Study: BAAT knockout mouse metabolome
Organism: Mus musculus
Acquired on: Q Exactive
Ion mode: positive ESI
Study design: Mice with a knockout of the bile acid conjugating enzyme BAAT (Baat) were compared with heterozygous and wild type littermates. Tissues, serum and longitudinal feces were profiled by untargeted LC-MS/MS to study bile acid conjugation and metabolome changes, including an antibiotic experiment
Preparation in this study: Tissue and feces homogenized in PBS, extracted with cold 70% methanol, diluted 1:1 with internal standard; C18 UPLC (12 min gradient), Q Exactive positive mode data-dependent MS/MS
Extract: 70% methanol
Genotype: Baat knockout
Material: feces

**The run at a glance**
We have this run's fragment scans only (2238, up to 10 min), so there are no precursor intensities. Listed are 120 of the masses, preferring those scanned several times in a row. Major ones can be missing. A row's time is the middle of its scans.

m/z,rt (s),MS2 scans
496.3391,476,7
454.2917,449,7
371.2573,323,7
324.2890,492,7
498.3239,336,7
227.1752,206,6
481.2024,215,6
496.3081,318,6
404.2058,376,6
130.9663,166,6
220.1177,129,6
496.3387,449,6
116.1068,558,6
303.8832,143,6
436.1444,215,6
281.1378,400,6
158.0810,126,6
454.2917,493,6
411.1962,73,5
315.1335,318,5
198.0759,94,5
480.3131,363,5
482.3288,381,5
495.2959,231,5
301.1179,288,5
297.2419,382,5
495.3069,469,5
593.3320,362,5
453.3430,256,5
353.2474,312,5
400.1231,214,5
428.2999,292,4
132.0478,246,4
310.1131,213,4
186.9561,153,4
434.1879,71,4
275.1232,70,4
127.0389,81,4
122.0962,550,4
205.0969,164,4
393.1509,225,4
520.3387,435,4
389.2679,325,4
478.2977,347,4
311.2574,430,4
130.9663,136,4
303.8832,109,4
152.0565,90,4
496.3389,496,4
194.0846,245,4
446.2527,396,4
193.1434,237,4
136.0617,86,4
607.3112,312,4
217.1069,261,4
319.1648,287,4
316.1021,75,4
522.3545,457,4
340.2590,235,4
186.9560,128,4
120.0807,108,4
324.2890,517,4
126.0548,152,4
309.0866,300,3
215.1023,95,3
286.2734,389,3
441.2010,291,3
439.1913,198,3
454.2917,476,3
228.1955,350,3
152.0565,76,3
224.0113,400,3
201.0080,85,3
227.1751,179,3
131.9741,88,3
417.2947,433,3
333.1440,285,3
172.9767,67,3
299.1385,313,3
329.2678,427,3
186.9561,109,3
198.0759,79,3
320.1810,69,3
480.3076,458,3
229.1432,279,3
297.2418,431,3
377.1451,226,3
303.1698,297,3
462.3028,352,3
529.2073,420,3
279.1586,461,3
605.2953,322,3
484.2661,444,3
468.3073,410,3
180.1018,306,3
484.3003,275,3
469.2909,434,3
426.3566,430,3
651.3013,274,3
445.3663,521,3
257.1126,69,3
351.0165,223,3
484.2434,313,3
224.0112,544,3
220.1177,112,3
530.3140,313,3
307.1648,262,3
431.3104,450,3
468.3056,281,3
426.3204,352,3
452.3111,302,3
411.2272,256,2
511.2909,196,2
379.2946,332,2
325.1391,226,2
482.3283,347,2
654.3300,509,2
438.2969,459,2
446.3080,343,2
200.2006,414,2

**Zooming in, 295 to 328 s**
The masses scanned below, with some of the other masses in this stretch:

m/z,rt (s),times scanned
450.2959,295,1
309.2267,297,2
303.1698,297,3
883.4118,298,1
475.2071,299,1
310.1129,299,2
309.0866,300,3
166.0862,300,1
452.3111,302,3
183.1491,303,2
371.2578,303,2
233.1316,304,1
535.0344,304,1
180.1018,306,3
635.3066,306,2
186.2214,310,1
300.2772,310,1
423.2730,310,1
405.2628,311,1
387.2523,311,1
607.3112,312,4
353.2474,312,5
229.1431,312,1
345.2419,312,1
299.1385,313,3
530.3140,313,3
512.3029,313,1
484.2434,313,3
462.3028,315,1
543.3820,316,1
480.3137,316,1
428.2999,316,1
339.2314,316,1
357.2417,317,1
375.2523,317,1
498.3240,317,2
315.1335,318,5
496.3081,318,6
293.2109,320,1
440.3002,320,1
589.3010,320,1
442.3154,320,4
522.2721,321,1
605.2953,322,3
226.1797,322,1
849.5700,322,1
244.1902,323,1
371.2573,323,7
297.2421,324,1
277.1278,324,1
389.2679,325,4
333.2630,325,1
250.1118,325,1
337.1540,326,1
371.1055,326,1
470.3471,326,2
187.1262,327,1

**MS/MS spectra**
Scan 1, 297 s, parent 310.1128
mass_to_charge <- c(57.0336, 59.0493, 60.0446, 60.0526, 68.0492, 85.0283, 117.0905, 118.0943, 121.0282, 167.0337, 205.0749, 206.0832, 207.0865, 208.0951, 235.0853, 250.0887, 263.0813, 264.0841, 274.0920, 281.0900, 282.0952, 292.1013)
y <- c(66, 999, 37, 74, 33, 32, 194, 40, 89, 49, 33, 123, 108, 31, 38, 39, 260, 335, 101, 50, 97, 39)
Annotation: C11H20NO9+; most likely C11H19NO9 as [M+H]+. No structure assigned. Likely class: Organooxygen compounds.
Chance of each structure for C11H19NO9 [M+H]+: N-acetylneuraminate, CC(=O)NC1C(O)CC(O)(C(=O)O)OC1C(O)C(O)CO 0.27 | Aceneuramic acid, CC(=O)NC(C(O)CC(=O)C(=O)O)C(O)C(O)C(O)CO 0.15 | CC(=O)NC(C(O)C(O)CO)C1OC(O)(C(=O)O)CC1O 0.10 | CC(=O)NC1C(O)CC2(OC1C(O)C(O)CO)OC2(O)O 0.04 | CN(C=O)C1C(O)CC(O)(C(=O)O)OC1C(O)C(O)CO 0.03 | something else 0.41
Peak formulas, by exact mass: 57.0336 C3H5O+ | 59.0493 C3H7O+ | 117.0905 C6H13O2+ | 121.0282 C7H5O2+ | 167.0337 C8H7O4+ | 207.0865 C8H15O6+ | 274.0920 C11H16NO7+ (loss of 2 H2O)

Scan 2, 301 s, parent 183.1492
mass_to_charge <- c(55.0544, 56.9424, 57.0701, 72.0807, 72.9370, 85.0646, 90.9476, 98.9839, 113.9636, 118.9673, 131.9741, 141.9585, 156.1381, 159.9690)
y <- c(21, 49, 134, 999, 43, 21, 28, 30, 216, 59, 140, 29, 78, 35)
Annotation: Ion formula C10H19N2O+; adduct and structure open. Possibly formed in the source.
Peak formulas, by exact mass: 57.0701 C4H9+ | 72.0807 C4H10N+ | 156.1381 C9H18NO+ (loss of HCN)

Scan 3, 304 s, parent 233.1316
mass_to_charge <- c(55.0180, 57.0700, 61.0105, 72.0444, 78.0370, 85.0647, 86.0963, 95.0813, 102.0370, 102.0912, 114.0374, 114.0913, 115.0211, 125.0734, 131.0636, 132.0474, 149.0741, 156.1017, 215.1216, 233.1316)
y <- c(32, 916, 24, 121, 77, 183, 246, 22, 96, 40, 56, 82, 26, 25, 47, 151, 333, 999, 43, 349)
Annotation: C10H21N2O2S+; most likely C10H20N2O2S as [M+H]+. No structure assigned. Likely class: Carboxylic acids and derivatives.
Chance of each structure for C10H20N2O2S [M+H]+: CCC(C)C(=O)NCCC(=O)NCCS (in silico) 0.15 | something else 0.85
Peak formulas, by exact mass: 57.0700 C4H9+ | 72.0444 C3H6NO+ | 78.0370 C2H8NS+ | 85.0647 C5H9O+ | 86.0963 C5H12N+ | 102.0370 C4H8NS+ | 102.0912 C5H12NO+ | 114.0374 C5H8NS+ | 114.0913 C6H12NO+ | 131.0636 C5H11N2S+ | 132.0474 C5H10NOS+ | 149.0741 C5H13N2OS+ (loss of C5H8O) | 156.1017 C8H14NO2+ (loss of C2H7NS) | 215.1216 C10H19N2OS+ (loss of H2O) | 233.1316 C10H21N2O2S+ precursor

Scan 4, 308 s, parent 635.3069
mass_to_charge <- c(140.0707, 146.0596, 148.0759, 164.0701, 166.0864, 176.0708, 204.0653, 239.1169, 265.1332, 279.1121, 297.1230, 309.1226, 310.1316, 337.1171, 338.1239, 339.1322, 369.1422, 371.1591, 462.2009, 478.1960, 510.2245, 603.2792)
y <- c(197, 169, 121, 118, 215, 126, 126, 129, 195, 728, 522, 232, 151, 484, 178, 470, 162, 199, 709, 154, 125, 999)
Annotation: C34H43N4O8+; most likely C34H42N4O8 as [M+H]+. No structure assigned. Likely class: Tetrapyrroles and derivatives.
Chance of each structure for C34H42N4O8 [M+H]+: CCC1=C(C)C(=O)NC1Cc1[nH]c2c(c1C)C(=O)C(C(=O)OC)C2c1[nH]c(CC2NC(=O)C(CCO)=C2C)c(C)c1CCC(=O)O (in silico) 0.07 | C=CC1=C(C)C(Cc2[nH]c(C3c4[nH]c(CC5NC(=O)C(C)C5CCO)c(C)c4C(=O)C3C(=O)OC)c(CCC(=O)O)c2C)NC1=O (in silico) 0.03 | something else 0.90
Peak formulas, by exact mass: 140.0707 C7H10NO2+ | 146.0596 C9H8NO+ | 148.0759 C9H10NO+ | 164.0701 C9H10NO2+ | 166.0864 C9H12NO2+ | 176.0708 C10H10NO2+ | 204.0653 C11H10NO3+ | 239.1169 C15H15N2O+ | 265.1332 C17H17N2O+ | 279.1121 C17H15N2O2+ | 297.1230 C17H17N2O3+ | 309.1226 C18H17N2O3+ | 310.1316 C18H18N2O3+• | 337.1171 C19H17N2O4+ | 338.1239 C16H20NO7+ | 339.1322 C19H19N2O4+ | 369.1422 C17H23NO8+• | 371.1591 C20H23N2O5+ | 462.2009 C26H28N3O5+ | 478.1960 C26H28N3O6+ | 603.2792 C33H39N4O7+ (loss of CH4O)

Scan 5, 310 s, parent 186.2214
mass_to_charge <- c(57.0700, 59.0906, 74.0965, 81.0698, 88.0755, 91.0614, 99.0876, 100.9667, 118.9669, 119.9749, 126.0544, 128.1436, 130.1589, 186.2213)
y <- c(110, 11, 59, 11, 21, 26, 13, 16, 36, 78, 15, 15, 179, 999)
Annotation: Ion formula C12H28N+; adduct and structure open. Likely class: Organonitrogen compounds.
Peak formulas, by exact mass: 57.0700 C4H9+ | 74.0965 C4H12N+ | 128.1436 C8H18N+ (loss of C4H10) | 130.1589 C8H20N+ (loss of C4H8) | 186.2213 C12H28N+ precursor

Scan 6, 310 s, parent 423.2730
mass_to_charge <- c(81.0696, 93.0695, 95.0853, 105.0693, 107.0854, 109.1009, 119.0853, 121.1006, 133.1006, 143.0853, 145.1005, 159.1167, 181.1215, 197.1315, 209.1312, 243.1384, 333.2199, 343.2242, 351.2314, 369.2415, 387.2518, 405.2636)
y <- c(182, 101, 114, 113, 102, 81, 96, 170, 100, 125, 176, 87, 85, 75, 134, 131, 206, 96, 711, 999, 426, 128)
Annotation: C24H39O6+; most likely C24H38O6 as [M+H]+. No structure assigned. Likely class: Steroids and steroid derivatives.
Chance of each structure for C24H38O6 [M+H]+: CC(CCC(=O)O)C1CCC2C3C(O)CC4CC(O)CCC4(C)C3C(=O)C(O)C12C 0.16 | CC(CCC(=O)O)C1CCC2C3C(=O)C(O)C4CC(O)CCC4(C)C3CC(O)C12C 0.13 | something else 0.71
Peak formulas, by exact mass: 81.0696 C6H9+ | 93.0695 C7H9+ | 95.0853 C7H11+ | 105.0693 C8H9+ | 107.0854 C8H11+ | 109.1009 C8H13+ | 119.0853 C9H11+ | 121.1006 C9H13+ | 133.1006 C10H13+ | 143.0853 C11H11+ | 145.1005 C11H13+ | 159.1167 C12H15+ | 181.1215 C11H17O2+ | 197.1315 C15H17+ | 209.1312 C16H17+ | 333.2199 C24H29O+ | 351.2314 C24H31O2+ | 369.2415 C24H33O3+ (loss of 3 H2O) | 387.2518 C24H35O4+ (loss of 2 H2O) | 405.2636 C24H37O5+ (loss of H2O)

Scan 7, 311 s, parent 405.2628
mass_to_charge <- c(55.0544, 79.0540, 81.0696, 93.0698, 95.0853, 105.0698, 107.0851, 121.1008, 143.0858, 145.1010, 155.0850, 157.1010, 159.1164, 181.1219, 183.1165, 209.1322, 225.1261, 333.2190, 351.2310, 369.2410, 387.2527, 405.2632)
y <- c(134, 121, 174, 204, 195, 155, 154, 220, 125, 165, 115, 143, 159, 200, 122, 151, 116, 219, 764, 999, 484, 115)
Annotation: Elutes with scan 6, and the two masses fit one molecule, C24H38O6, as [M+H]+ there and [M+H-H2O]+ here. The ion is then C24H37O5+.
Peak formulas, by exact mass: 79.0540 C6H7+ | 81.0696 C6H9+ | 93.0698 C7H9+ | 95.0853 C7H11+ | 105.0698 C8H9+ | 107.0851 C8H11+ | 121.1008 C9H13+ | 143.0858 C11H11+ | 145.1010 C11H13+ | 155.0850 C12H11+ | 157.1010 C12H13+ | 159.1164 C12H15+ | 183.1165 C14H15+ | 209.1322 C16H17+ | 351.2310 C24H31O2+ (loss of 3 H2O) | 369.2410 C24H33O3+ (loss of 2 H2O) | 387.2527 C24H35O4+ (loss of H2O) | 405.2632 C24H37O5+ precursor

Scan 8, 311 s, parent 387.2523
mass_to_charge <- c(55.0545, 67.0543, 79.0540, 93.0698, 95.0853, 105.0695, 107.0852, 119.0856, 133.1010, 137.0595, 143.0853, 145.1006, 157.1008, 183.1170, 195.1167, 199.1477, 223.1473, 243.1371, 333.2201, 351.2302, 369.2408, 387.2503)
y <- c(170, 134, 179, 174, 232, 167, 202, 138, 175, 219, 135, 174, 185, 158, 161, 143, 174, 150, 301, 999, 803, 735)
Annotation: Comes out with scan 6, and the two masses fit one molecule, C24H38O6, as [M+H]+ there and [M+H-2H2O]+ here. So this ion is probably C24H35O4+.
Peak formulas, by exact mass: 55.0545 C4H7+ | 67.0543 C5H7+ | 79.0540 C6H7+ | 93.0698 C7H9+ | 95.0853 C7H11+ | 105.0695 C8H9+ | 107.0852 C8H11+ | 119.0856 C9H11+ | 133.1010 C10H13+ | 137.0595 C8H9O2+ | 143.0853 C11H11+ | 145.1006 C11H13+ | 157.1008 C12H13+ | 183.1170 C14H15+ | 195.1167 C15H15+ | 199.1477 C15H19+ | 223.1473 C17H19+ | 243.1371 C16H19O2+ | 333.2201 C24H29O+ (loss of 3 H2O) | 351.2302 C24H31O2+ (loss of 2 H2O) | 369.2408 C24H33O3+ (loss of H2O) | 387.2503 C24H35O4+ precursor

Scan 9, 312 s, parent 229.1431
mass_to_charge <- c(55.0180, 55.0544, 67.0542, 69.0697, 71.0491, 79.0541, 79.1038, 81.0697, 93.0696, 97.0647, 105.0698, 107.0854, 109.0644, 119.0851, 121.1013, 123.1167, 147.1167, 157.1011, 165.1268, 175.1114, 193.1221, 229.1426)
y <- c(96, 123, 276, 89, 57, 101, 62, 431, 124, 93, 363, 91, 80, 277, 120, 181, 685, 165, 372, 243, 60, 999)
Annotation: C12H20O4, [M+H]+: FA 12:2;O2 or an isomer (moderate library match). Compound class: fatty acid.
Peak formulas, by exact mass: 55.0180 C3H3O+ | 55.0544 C4H7+ | 67.0542 C5H7+ | 69.0697 C5H9+ | 71.0491 C4H7O+ | 79.0541 C6H7+ | 81.0697 C6H9+ | 93.0696 C7H9+ | 97.0647 C6H9O+ | 105.0698 C8H9+ | 107.0854 C8H11+ | 109.0644 C7H9O+ | 119.0851 C9H11+ | 121.1013 C9H13+ | 123.1167 C9H15+ | 147.1167 C11H15+ | 157.1011 C12H13+ | 165.1268 C11H17O+ (loss of CH2O2 + H2O) | 175.1114 C12H15O+ (loss of 3 H2O) | 193.1221 C12H17O2+ (loss of 2 H2O) | 229.1426 C12H21O4+ precursor

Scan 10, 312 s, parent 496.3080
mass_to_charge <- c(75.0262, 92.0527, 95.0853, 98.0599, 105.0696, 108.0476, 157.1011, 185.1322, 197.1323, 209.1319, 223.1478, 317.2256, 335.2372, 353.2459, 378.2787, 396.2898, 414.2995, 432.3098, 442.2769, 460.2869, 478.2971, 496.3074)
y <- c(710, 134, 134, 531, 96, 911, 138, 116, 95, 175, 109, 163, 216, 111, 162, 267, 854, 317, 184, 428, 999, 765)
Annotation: Ion formula C27H46NO5S+; adduct and structure open. Likely class: Steroids and steroid derivatives.
Peak formulas, by exact mass: 75.0262 C3H7S+ | 92.0527 C3H10NS+ | 95.0853 C7H11+ | 98.0599 C5H8NO+ | 105.0696 C8H9+ | 108.0476 C3H10NOS+ | 157.1011 C12H13+ | 185.1322 C14H17+ | 197.1323 C15H17+ | 209.1319 C16H17+ | 223.1478 C17H19+ | 317.2256 C24H29+ | 335.2372 C24H31O+ | 353.2459 C24H33O2+ | 378.2787 C26H36NO+ | 396.2898 C26H38NO2+ | 414.2995 C26H40NO3+ | 432.3098 C26H42NO4+ (loss of CH4OS) | 442.2769 C27H40NO2S+ (loss of 3 H2O) | 460.2869 C27H42NO3S+ (loss of 2 H2O) | 478.2971 C27H44NO4S+ (loss of H2O) | 496.3074 C27H46NO5S+ precursor

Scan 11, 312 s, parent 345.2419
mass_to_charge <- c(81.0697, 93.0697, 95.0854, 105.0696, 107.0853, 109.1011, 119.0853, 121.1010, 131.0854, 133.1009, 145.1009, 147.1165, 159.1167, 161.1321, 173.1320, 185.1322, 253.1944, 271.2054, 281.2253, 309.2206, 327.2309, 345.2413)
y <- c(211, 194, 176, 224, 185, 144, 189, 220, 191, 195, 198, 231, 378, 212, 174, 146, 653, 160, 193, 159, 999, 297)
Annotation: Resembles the [M+H-H2O]+ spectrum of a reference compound (CC1(C(=O)O)CCCC2(C)C1CCC13CC(CCC21)C1(CO)OC31, m/z 317.2111); the precursor differs by +C2H4. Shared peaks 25, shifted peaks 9. Ion formula C22H33O3+. The scaffold is a hypothesis.
Peak formulas, by exact mass: 81.0697 C6H9+ | 93.0697 C7H9+ | 95.0854 C7H11+ | 105.0696 C8H9+ | 107.0853 C8H11+ | 109.1011 C8H13+ | 119.0853 C9H11+ | 121.1010 C9H13+ | 131.0854 C10H11+ | 133.1009 C10H13+ | 145.1009 C11H13+ | 147.1165 C11H15+ | 159.1167 C12H15+ | 161.1321 C12H17+ | 173.1320 C13H17+ | 185.1322 C14H17+ | 253.1944 C19H25+ (loss of C3H8O3) | 271.2054 C19H27O+ (loss of C3H6O2) | 281.2253 C21H29+ (loss of CH2O2 + H2O) | 309.2206 C22H29O+ (loss of 2 H2O) | 327.2309 C22H31O2+ (loss of H2O) | 345.2413 C22H33O3+ precursor

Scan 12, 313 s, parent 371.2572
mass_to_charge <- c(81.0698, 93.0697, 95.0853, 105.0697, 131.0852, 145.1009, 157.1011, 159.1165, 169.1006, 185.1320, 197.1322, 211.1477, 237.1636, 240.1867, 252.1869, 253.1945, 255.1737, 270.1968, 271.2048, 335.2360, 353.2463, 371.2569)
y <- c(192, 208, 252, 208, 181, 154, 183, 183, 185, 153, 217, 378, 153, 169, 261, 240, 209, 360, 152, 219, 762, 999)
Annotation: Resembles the [M+H-H2O]+ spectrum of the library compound (CC1(C(=O)O)CCCC2(C)C1CCC13CC(CCC21)C1(CO)OC31, m/z 317.2111); the precursor differs by +C4H6. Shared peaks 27, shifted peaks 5. Ion formula C24H35O3+. The formula is firmer than the structure.
Peak formulas, by exact mass: 81.0698 C6H9+ | 93.0697 C7H9+ | 95.0853 C7H11+ | 105.0697 C8H9+ | 131.0852 C10H11+ | 145.1009 C11H13+ | 157.1011 C12H13+ | 159.1165 C12H15+ | 169.1006 C13H13+ | 185.1320 C14H17+ | 197.1322 C15H17+ | 211.1477 C16H19+ | 237.1636 C18H21+ | 253.1945 C19H25+ | 271.2048 C19H27O+ | 335.2360 C24H31O+ (loss of 2 H2O) | 353.2463 C24H33O2+ (loss of H2O) | 371.2569 C24H35O3+ precursor

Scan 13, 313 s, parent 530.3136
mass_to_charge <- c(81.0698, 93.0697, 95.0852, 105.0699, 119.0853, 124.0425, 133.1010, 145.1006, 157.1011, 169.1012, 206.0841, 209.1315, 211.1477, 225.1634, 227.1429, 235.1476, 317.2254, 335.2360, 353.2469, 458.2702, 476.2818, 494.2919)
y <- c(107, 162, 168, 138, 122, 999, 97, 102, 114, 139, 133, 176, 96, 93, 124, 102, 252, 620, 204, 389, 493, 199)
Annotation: C27H48NO7S+; most likely C27H47NO7S as [M+H]+. No structure assigned. Likely class: Steroids and steroid derivatives.
Peak formulas, by exact mass: 81.0698 C6H9+ | 93.0697 C7H9+ | 95.0852 C7H11+ | 105.0699 C8H9+ | 119.0853 C9H11+ | 124.0425 C3H10NO2S+ | 133.1010 C10H13+ | 145.1006 C11H13+ | 157.1011 C12H13+ | 169.1012 C13H13+ | 206.0841 C8H16NO3S+ | 209.1315 C16H17+ | 211.1477 C16H19+ | 225.1634 C17H21+ | 227.1429 C16H19O+ | 235.1476 C18H19+ | 317.2254 C24H29+ | 335.2360 C24H31O+ | 353.2469 C24H33O2+ | 458.2702 C27H40NO3S+ | 476.2818 C27H42NO4S+ (loss of 3 H2O) | 494.2919 C27H44NO5S+ (loss of 2 H2O)

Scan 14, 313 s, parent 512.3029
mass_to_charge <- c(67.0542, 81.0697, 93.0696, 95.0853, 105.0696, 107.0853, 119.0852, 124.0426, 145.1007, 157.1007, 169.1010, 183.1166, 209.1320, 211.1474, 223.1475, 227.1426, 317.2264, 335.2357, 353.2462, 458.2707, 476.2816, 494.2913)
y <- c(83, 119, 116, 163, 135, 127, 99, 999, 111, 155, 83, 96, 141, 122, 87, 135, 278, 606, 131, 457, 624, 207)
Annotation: Elutes with scan 13, and the two masses fit one molecule, C27H47NO7S, as [M+H]+ there and [M+H-H2O]+ here. The ion is then C27H46NO6S+.
Chance of each structure for C27H45NO6S [M+H]+: CC(CCC(=O)NCCS(C)(=O)=O)C1CCC2C3C(O)CC4CC(O)CCC4(C)C3CC(=O)C12C (in silico) 0.13 | something else 0.87
Peak formulas, by exact mass: 67.0542 C5H7+ | 81.0697 C6H9+ | 93.0696 C7H9+ | 95.0853 C7H11+ | 105.0696 C8H9+ | 107.0853 C8H11+ | 119.0852 C9H11+ | 124.0426 C3H10NO2S+ | 145.1007 C11H13+ | 157.1007 C12H13+ | 169.1010 C13H13+ | 183.1166 C14H15+ | 209.1320 C16H17+ | 211.1474 C16H19+ | 223.1475 C17H19+ | 227.1426 C16H19O+ | 317.2264 C24H29+ | 335.2357 C24H31O+ | 353.2462 C24H33O2+ | 458.2707 C27H40NO3S+ (loss of 3 H2O) | 476.2816 C27H42NO4S+ (loss of 2 H2O) | 494.2913 C27H44NO5S+ (loss of H2O)

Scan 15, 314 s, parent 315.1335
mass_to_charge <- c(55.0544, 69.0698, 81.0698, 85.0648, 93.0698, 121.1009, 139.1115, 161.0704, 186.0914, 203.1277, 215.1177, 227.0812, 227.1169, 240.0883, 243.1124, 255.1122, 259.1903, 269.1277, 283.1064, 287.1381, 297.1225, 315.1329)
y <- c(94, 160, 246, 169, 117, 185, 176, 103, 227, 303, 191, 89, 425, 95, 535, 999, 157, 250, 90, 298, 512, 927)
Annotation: C17H19N2O4+; most likely C17H18N2O4 as [M+H]+. No structure assigned.
Chance of each structure for C17H18N2O4 [M+H]+: C=CC1=C(C)C(=O)NC1=Cc1[nH]c(C=O)c(CCC(=O)O)c1C 0.10 | C=CC1=C(C)C(=Cc2[nH]c(C=O)c(CCC(=O)O)c2C)NC1=O 0.06 | something else 0.84
Peak formulas, by exact mass: 55.0544 C4H7+ | 69.0698 C5H9+ | 81.0698 C6H9+ | 85.0648 C5H9O+ | 93.0698 C7H9+ | 121.1009 C9H13+ | 139.1115 C9H15O+ | 161.0704 C9H9N2O+ | 186.0914 C12H12NO+ | 215.1177 C13H15N2O+ | 227.0812 C13H11N2O2+ (loss of C4H8O2) | 227.1169 C14H15N2O+ (loss of C3H4O3) | 243.1124 C14H15N2O2+ (loss of C3H4O2) | 255.1122 C15H15N2O2+ (loss of C2H4O2) | 269.1277 C16H17N2O2+ (loss of CH2O2) | 283.1064 C16H15N2O3+ (loss of CH4O) | 287.1381 C16H19N2O3+ (loss of CO) | 297.1225 C17H17N2O3+ (loss of H2O) | 315.1329 C17H19N2O4+ precursor

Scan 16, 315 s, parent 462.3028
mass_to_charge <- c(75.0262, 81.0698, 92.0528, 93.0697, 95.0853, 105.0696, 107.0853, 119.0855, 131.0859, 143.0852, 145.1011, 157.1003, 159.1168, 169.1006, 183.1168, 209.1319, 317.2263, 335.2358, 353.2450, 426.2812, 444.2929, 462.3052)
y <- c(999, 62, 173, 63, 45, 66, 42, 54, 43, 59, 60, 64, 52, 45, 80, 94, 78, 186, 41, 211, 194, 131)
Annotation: Tentative composition C27H44NO3S+.
Peak formulas, by exact mass: 75.0262 C3H7S+ | 81.0698 C6H9+ | 92.0528 C3H10NS+ | 93.0697 C7H9+ | 95.0853 C7H11+ | 105.0696 C8H9+ | 107.0853 C8H11+ | 119.0855 C9H11+ | 131.0859 C10H11+ | 143.0852 C11H11+ | 145.1011 C11H13+ | 157.1003 C12H13+ | 159.1168 C12H15+ | 169.1006 C13H13+ | 183.1168 C14H15+ | 209.1319 C16H17+ | 317.2263 C24H29+ | 335.2358 C24H31O+ | 426.2812 C27H40NOS+ (loss of 2 H2O) | 444.2929 C27H42NO2S+ (loss of H2O) | 462.3052 C27H44NO3S+ precursor

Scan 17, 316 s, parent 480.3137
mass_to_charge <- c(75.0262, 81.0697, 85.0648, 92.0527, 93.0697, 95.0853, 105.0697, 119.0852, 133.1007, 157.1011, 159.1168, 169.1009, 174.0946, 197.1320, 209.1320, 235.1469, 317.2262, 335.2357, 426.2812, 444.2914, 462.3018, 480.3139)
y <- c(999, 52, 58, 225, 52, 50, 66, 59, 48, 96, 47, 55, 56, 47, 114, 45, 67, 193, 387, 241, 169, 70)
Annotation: Ion formula C27H46NO4S+; adduct and structure open. Likely class: Steroids and steroid derivatives.
Peak formulas, by exact mass: 75.0262 C3H7S+ | 81.0697 C6H9+ | 85.0648 C5H9O+ | 92.0527 C3H10NS+ | 93.0697 C7H9+ | 95.0853 C7H11+ | 105.0697 C8H9+ | 119.0852 C9H11+ | 133.1007 C10H13+ | 157.1011 C12H13+ | 159.1168 C12H15+ | 169.1009 C13H13+ | 174.0946 C8H16NOS+ | 197.1320 C15H17+ | 209.1320 C16H17+ | 235.1469 C18H19+ | 317.2262 C24H29+ | 335.2357 C24H31O+ | 426.2812 C27H40NOS+ (loss of 3 H2O) | 444.2914 C27H42NO2S+ (loss of 2 H2O) | 462.3018 C27H44NO3S+ (loss of H2O) | 480.3139 C27H46NO4S+ precursor

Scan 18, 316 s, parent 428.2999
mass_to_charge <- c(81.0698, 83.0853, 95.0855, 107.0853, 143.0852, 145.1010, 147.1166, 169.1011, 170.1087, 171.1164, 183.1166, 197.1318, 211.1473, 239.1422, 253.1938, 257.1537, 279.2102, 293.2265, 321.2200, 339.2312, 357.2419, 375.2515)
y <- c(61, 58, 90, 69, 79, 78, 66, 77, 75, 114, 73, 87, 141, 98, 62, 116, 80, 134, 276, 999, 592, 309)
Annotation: C23H42NO6+; most likely C23H38O6 as [M+NH4]+. No structure assigned. Likely class: Steroids and steroid derivatives.
Peak formulas, by exact mass: 81.0698 C6H9+ | 83.0853 C6H11+ | 95.0855 C7H11+ | 107.0853 C8H11+ | 143.0852 C11H11+ | 145.1010 C11H13+ | 147.1166 C11H15+ | 169.1011 C13H13+ | 171.1164 C13H15+ | 183.1166 C14H15+ | 197.1318 C15H17+ | 211.1473 C16H19+ | 279.2102 C21H27+ | 293.2265 C22H29+ | 339.2312 C23H31O2+ | 357.2419 C23H33O3+ | 375.2515 C23H35O4+ (loss of 2 H2O + NH3)

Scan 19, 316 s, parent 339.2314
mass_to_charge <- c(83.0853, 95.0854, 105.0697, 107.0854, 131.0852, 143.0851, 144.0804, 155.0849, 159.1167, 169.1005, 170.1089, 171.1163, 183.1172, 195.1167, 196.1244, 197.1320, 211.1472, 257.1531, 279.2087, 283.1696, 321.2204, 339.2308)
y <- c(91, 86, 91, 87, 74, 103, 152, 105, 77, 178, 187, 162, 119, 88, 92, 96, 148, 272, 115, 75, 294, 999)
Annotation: Ion formula C23H31O2+; adduct and structure open.
Peak formulas, by exact mass: 83.0853 C6H11+ | 95.0854 C7H11+ | 105.0697 C8H9+ | 107.0854 C8H11+ | 131.0852 C10H11+ | 143.0851 C11H11+ | 155.0849 C12H11+ | 159.1167 C12H15+ | 169.1005 C13H13+ | 170.1089 C13H14+• | 171.1163 C13H15+ | 183.1172 C14H15+ | 195.1167 C15H15+ | 196.1244 C15H16+• | 197.1320 C15H17+ | 211.1472 C16H19+ | 257.1531 C17H21O2+ (loss of C6H10) | 283.1696 C19H23O2+ (loss of C4H8) | 321.2204 C23H29O+ (loss of H2O) | 339.2308 C23H31O2+ precursor

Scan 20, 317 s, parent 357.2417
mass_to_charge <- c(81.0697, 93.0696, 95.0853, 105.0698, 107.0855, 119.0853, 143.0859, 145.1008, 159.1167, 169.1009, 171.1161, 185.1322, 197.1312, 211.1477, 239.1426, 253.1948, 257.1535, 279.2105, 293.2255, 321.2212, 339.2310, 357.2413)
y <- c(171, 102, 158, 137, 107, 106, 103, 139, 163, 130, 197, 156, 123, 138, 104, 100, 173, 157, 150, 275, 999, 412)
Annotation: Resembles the [M+H-H2O]+ spectrum of Gitoxigenin (CC12CCC(O)CC1CCC1C2CCC2(C)C(C3=CC(=O)OC3)C(O)CC12O, m/z 373.2373); the precursor differs by -O. 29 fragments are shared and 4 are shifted. Ion formula C23H33O3+. The scaffold is a hypothesis.
Peak formulas, by exact mass: 81.0697 C6H9+ | 93.0696 C7H9+ | 95.0853 C7H11+ | 105.0698 C8H9+ | 107.0855 C8H11+ | 119.0853 C9H11+ | 143.0859 C11H11+ | 145.1008 C11H13+ | 159.1167 C12H15+ | 169.1009 C13H13+ | 171.1161 C13H15+ | 185.1322 C14H17+ | 197.1312 C15H17+ | 211.1477 C16H19+ | 293.2255 C22H29+ (loss of CH2O2 + H2O) | 321.2212 C23H29O+ (loss of 2 H2O) | 339.2310 C23H31O2+ (loss of H2O) | 357.2413 C23H33O3+ precursor

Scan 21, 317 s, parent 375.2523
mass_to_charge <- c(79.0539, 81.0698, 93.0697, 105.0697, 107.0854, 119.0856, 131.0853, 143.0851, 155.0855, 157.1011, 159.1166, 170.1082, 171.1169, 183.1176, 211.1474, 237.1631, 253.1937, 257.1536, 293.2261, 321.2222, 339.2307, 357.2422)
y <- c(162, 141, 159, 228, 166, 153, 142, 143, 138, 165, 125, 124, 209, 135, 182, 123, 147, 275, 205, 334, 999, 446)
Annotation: Appears at about the same time as scan 18, and together they fit one molecule, C23H38O6, as [M+NH4]+ there and [M+H-2H2O]+ here. So this ion is probably C23H35O4+.
Chance of each structure: Digitoxigenin, CC12CCC(O)CC1CCC1C2CCC2(C)C(C3=CC(=O)OC3)CCC12O as [M+H]+ 0.48 | CC(CC(=O)O)C1CCC2C3C(=O)CC4CC(O)CCC4(C)C3CC(O)C12C as [M+H-H2O]+ 0.09 | CC12CCC(O)CC1CCC1C2CC(O)C2(C)C(C3=CC(=O)OC3)CCC12 as [M+H]+ 0.05 | CC12CCC(O)CC1CCC1C2CCC2(C)C1CCC2(O)C1=CC(=O)OC1 as [M+H]+ 0.04 | CC12CCC(O)CC1CCC1(O)C2CCC2(C)C(C3=CC(=O)OC3)CCC21 as [M+H]+ 0.04 | something else 0.30
Peak formulas, by exact mass: 79.0539 C6H7+ | 81.0698 C6H9+ | 93.0697 C7H9+ | 105.0697 C8H9+ | 107.0854 C8H11+ | 119.0856 C9H11+ | 131.0853 C10H11+ | 143.0851 C11H11+ | 155.0855 C12H11+ | 157.1011 C12H13+ | 159.1166 C12H15+ | 170.1082 C13H14+• | 171.1169 C13H15+ | 211.1474 C16H19+ | 253.1937 C19H25+ | 257.1536 C17H21O2+ | 293.2261 C22H29+ | 339.2307 C23H31O2+ (loss of 2 H2O) | 357.2422 C23H33O3+ (loss of H2O)

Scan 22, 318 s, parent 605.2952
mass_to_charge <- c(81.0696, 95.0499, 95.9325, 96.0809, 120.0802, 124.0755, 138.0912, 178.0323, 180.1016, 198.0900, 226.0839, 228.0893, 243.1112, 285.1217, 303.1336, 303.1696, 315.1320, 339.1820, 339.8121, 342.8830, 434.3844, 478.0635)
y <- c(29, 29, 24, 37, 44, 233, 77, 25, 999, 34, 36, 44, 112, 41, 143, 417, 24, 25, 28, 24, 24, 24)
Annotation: Ion formula C33H41N4O7+; adduct and structure open. Likely class: Tetrapyrroles and derivatives.
Peak formulas, by exact mass: 120.0802 C8H10N+ | 124.0755 C7H10NO+ | 138.0912 C8H12NO+ | 180.1016 C10H14NO2+ | 303.1336 C16H19N2O4+ | 303.1696 C17H23N2O3+

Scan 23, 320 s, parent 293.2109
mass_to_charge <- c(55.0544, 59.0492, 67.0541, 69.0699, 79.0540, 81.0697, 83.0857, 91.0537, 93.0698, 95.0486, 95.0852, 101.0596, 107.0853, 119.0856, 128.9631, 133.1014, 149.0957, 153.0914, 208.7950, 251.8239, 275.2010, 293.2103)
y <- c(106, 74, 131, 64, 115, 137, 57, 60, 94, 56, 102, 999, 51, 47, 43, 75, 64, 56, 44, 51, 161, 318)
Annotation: Ion formula C18H29O3+; adduct and structure open.
Peak formulas, by exact mass: 55.0544 C4H7+ | 59.0492 C3H7O+ | 67.0541 C5H7+ | 69.0699 C5H9+ | 79.0540 C6H7+ | 81.0697 C6H9+ | 83.0857 C6H11+ | 91.0537 C7H7+ | 93.0698 C7H9+ | 95.0486 C6H7O+ | 95.0852 C7H11+ | 101.0596 C5H9O2+ | 107.0853 C8H11+ | 119.0856 C9H11+ | 133.1014 C10H13+ | 149.0957 C10H13O+ | 153.0914 C9H13O2+ | 275.2010 C18H27O2+ (loss of H2O) | 293.2103 C18H29O3+ precursor

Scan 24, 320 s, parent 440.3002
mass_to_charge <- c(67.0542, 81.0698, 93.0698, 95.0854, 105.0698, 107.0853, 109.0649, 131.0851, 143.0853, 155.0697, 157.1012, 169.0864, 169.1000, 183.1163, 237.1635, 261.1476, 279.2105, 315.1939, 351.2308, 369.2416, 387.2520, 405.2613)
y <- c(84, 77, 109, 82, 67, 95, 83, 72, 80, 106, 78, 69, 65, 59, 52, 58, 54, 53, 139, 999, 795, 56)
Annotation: C24H42NO6+; most likely C24H38O6 as [M+NH4]+. No structure assigned. Likely class: Steroids and steroid derivatives.
Peak formulas, by exact mass: 67.0542 C5H7+ | 81.0698 C6H9+ | 93.0698 C7H9+ | 95.0854 C7H11+ | 105.0698 C8H9+ | 107.0853 C8H11+ | 109.0649 C7H9O+ | 131.0851 C10H11+ | 143.0853 C11H11+ | 155.0697 C8H11O3+ | 157.1012 C12H13+ | 169.0864 C9H13O3+ | 169.1000 C13H13+ | 183.1163 C14H15+ | 237.1635 C18H21+ | 279.2105 C21H27+ | 351.2308 C24H31O2+ | 369.2416 C24H33O3+ | 387.2520 C24H35O4+ (loss of 2 H2O + NH3) | 405.2613 C24H37O5+ (loss of H2O + NH3)

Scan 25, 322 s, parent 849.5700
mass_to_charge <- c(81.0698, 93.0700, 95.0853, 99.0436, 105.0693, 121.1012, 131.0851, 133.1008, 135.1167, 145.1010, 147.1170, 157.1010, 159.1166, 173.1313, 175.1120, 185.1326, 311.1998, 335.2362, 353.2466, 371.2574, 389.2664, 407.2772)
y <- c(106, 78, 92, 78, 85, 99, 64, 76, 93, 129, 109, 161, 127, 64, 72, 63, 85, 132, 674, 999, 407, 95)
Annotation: Ion formula C48H81O12+; adduct and structure open. Likely class: Steroids and steroid derivatives.
Peak formulas, by exact mass: 81.0698 C6H9+ | 93.0700 C7H9+ | 95.0853 C7H11+ | 99.0436 C5H7O2+ | 105.0693 C8H9+ | 121.1012 C9H13+ | 131.0851 C10H11+ | 133.1008 C10H13+ | 135.1167 C10H15+ | 145.1010 C11H13+ | 147.1170 C11H15+ | 157.1010 C12H13+ | 159.1166 C12H15+ | 173.1313 C13H17+ | 175.1120 C12H15O+ | 185.1326 C14H17+ | 311.1998 C21H27O2+ | 335.2362 C24H31O+ | 353.2466 C24H33O2+ | 371.2574 C24H35O3+ | 389.2664 C24H37O4+ | 407.2772 C24H39O5+

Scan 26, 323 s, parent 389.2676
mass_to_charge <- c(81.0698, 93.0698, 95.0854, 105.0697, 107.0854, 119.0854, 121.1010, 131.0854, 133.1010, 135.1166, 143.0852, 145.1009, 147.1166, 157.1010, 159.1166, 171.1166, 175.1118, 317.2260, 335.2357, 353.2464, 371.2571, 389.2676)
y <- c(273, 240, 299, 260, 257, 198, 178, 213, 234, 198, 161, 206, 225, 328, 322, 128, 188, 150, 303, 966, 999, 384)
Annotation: Ion formula C24H37O4+; adduct and structure open. Likely class: Steroids and steroid derivatives.
Peak formulas, by exact mass: 81.0698 C6H9+ | 93.0698 C7H9+ | 95.0854 C7H11+ | 105.0697 C8H9+ | 107.0854 C8H11+ | 119.0854 C9H11+ | 121.1010 C9H13+ | 131.0854 C10H11+ | 133.1010 C10H13+ | 135.1166 C10H15+ | 143.0852 C11H11+ | 145.1009 C11H13+ | 147.1166 C11H15+ | 157.1010 C12H13+ | 159.1166 C12H15+ | 171.1166 C13H15+ | 175.1118 C12H15O+ | 317.2260 C24H29+ | 335.2357 C24H31O+ (loss of 3 H2O) | 353.2464 C24H33O2+ (loss of 2 H2O) | 371.2571 C24H35O3+ (loss of H2O) | 389.2676 C24H37O4+ precursor

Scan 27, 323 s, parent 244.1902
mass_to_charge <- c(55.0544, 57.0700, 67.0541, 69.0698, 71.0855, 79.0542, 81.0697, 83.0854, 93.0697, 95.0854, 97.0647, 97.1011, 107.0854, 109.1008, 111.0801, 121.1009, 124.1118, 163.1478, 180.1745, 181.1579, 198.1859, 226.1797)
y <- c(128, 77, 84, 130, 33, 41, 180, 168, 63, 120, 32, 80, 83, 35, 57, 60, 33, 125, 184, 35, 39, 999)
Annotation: C13H26NO3+; most likely C13H25NO3 as [M+H]+. No structure assigned. Likely class: Fatty Acyls.
Chance of each structure for C13H25NO3 [M+H]+: 13-amino-13-oxotridecanoic acid, NC(=O)CCCCCCCCCCCC(=O)O (in silico) 0.21 | something else 0.79
Peak formulas, by exact mass: 55.0544 C4H7+ | 57.0700 C4H9+ | 67.0541 C5H7+ | 69.0698 C5H9+ | 79.0542 C6H7+ | 81.0697 C6H9+ | 83.0854 C6H11+ | 93.0697 C7H9+ | 95.0854 C7H11+ | 97.1011 C7H13+ | 107.0854 C8H11+ | 111.0801 C7H11O+ | 121.1009 C9H13+ | 163.1478 C12H19+ | 180.1745 C12H22N+ (loss of CH2O2 + H2O) | 226.1797 C13H24NO2+ (loss of H2O)

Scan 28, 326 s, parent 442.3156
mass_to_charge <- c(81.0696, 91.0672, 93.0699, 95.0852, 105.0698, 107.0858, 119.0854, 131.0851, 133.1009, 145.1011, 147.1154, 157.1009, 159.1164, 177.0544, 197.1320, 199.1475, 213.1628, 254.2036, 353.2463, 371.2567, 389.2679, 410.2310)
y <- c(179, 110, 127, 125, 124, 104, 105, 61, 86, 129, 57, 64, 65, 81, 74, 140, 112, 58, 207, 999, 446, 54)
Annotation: Tentatively alpha-Phocaecholic acid, CC(CC(O)C(=O)O)C1CCC2C3C(O)CC4CC(O)CCC4(C)C3CC(O)C12C or a related isomer (C24H40O6, [M+NH4]+). Likely class: Steroids and steroid derivatives.
Chance of each structure for C24H40O6 [M+NH4]+: alpha-Phocaecholic acid, CC(CC(O)C(=O)O)C1CCC2C3C(O)CC4CC(O)CCC4(C)C3CC(O)C12C 0.30 | CC(CC(O)C(=O)O)C1CC(O)C2C3C(O)CC4CC(O)CCC4(C)C3CCC12C 0.11 | 1b,3a,7b-Trihydroxy-5b-cholanoic acid, CC12CCC3C(C(O)CC4CC(O)CC(O)C43C)C1CCC2C(O)CCCC(=O)O 0.08 | CC(CCC(=O)O)C1CCC2C3C(O)CC4CC(O)CCC4(CO)C3CC(O)C12C 0.04 | CC(CCC(=O)O)C1(O)CCC2C3C(O)CC4CC(O)CCC4(C)C3CC(O)C21C 0.03 | something else 0.44
Peak formulas, by exact mass: 81.0696 C6H9+ | 93.0699 C7H9+ | 95.0852 C7H11+ | 105.0698 C8H9+ | 107.0858 C8H11+ | 119.0854 C9H11+ | 131.0851 C10H11+ | 133.1009 C10H13+ | 145.1011 C11H13+ | 157.1009 C12H13+ | 159.1164 C12H15+ | 177.0544 C10H9O3+ | 197.1320 C15H17+ | 199.1475 C15H19+ | 213.1628 C16H21+ | 353.2463 C24H33O2+ | 371.2567 C24H35O3+ | 389.2679 C24H37O4+ (loss of 2 H2O + NH3)

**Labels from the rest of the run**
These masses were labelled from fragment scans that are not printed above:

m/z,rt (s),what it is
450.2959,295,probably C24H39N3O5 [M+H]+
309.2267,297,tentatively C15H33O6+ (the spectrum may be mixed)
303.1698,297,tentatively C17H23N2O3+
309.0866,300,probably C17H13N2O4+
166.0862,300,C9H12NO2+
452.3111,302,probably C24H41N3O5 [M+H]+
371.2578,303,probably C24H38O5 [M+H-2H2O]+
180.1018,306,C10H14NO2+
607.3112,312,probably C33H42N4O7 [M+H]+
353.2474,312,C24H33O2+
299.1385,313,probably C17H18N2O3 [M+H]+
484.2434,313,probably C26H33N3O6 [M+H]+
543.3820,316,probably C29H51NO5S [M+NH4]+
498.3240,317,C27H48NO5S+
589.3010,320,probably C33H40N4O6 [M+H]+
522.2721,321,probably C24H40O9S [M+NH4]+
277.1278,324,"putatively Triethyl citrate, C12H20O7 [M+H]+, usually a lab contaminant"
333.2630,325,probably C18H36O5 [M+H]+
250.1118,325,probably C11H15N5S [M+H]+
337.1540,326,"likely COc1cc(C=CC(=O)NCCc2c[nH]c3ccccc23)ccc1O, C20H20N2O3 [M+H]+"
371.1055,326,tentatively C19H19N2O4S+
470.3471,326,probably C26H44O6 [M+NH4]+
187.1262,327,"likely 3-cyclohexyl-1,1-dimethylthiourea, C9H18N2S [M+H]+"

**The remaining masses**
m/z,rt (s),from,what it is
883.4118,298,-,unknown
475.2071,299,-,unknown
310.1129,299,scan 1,probably C11H19NO9 [M+H]+
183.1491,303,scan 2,C10H19N2O+
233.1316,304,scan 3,probably C10H20N2O2S [M+H]+
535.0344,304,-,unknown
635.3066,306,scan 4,probably C34H42N4O8 [M+H]+
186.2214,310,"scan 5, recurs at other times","C12H28N+ (perhaps background, or a peak's tail)"
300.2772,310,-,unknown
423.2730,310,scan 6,probably C24H38O6 [M+H]+
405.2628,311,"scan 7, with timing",probably [M+H-H2O]+ of the molecule that gives 423.2730 (C24H38O6)
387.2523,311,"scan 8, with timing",probably [M+H-2H2O]+ of the molecule that gives 423.2730 (C24H38O6)
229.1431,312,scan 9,"tentatively FA 12:2;O2 or an isomer, C12H20O4 [M+H]+"
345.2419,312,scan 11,C22H33O3+
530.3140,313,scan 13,probably C27H47NO7S [M+H]+
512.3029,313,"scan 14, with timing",probably [M+H-H2O]+ of the molecule that gives 530.3140 (C27H47NO7S)
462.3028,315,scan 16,tentatively C27H44NO3S+
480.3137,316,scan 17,C27H46NO4S+
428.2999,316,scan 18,probably C23H38O6 [M+NH4]+
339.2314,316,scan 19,C23H31O2+
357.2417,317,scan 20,C23H33O3+
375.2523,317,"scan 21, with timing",probably [M+H-2H2O]+ of the molecule that gives 428.2999 (C23H38O6)
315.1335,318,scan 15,probably C17H18N2O4 [M+H]+
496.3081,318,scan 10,C27H46NO5S+
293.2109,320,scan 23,C18H29O3+
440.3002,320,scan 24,probably C24H38O6 [M+NH4]+
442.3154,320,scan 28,"tentatively alpha-Phocaecholic acid or an isomer, C24H40O6 [M+NH4]+"
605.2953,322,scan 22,C33H41N4O7+
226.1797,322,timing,probably [M+H-H2O]+ of the molecule that gives 244.1902 (C13H25NO3)
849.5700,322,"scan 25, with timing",probably [2M+H]+ of the molecule that gives 442.3154 (tentatively alpha-Phocaecholic acid or an isomer)
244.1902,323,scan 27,probably C13H25NO3 [M+H]+
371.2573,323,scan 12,C24H35O3+
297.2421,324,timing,probably [M+H-2H2O]+ of the molecule that gives 333.2630 (C18H36O5)
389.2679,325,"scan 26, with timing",probably [M+H-2H2O]+ of the molecule that gives 442.3154 (tentatively alpha-Phocaecholic acid or an isomer)

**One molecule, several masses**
- At 310 s, 3 masses probably come from one molecule, C24H38O6: 423.2730 [M+H]+, 405.2628 [M+H-H2O]+ and 387.2523 [M+H-2H2O]+.
- At 313 s, 2 masses probably come from one molecule, C27H47NO7S: 530.3140 [M+H]+ and 512.3029 [M+H-H2O]+.
- At 316 s, 2 masses probably come from one molecule, C23H38O6: 428.2999 [M+NH4]+ and 375.2523 [M+H-2H2O]+.
- At 320 s, 3 masses probably come from one molecule, tentatively alpha-Phocaecholic acid or an isomer (C24H40O6): 442.3154 [M+NH4]+, 389.2679 [M+H-2H2O]+ and 849.5700 [2M+H]+.
- At 323 s, 2 masses probably come from one molecule, C13H25NO3: 244.1902 [M+H]+ and 226.1797 [M+H-H2O]+.
- At 325 s, 2 masses probably come from one molecule, C18H36O5: 333.2630 [M+H]+ and 297.2421 [M+H-2H2O]+.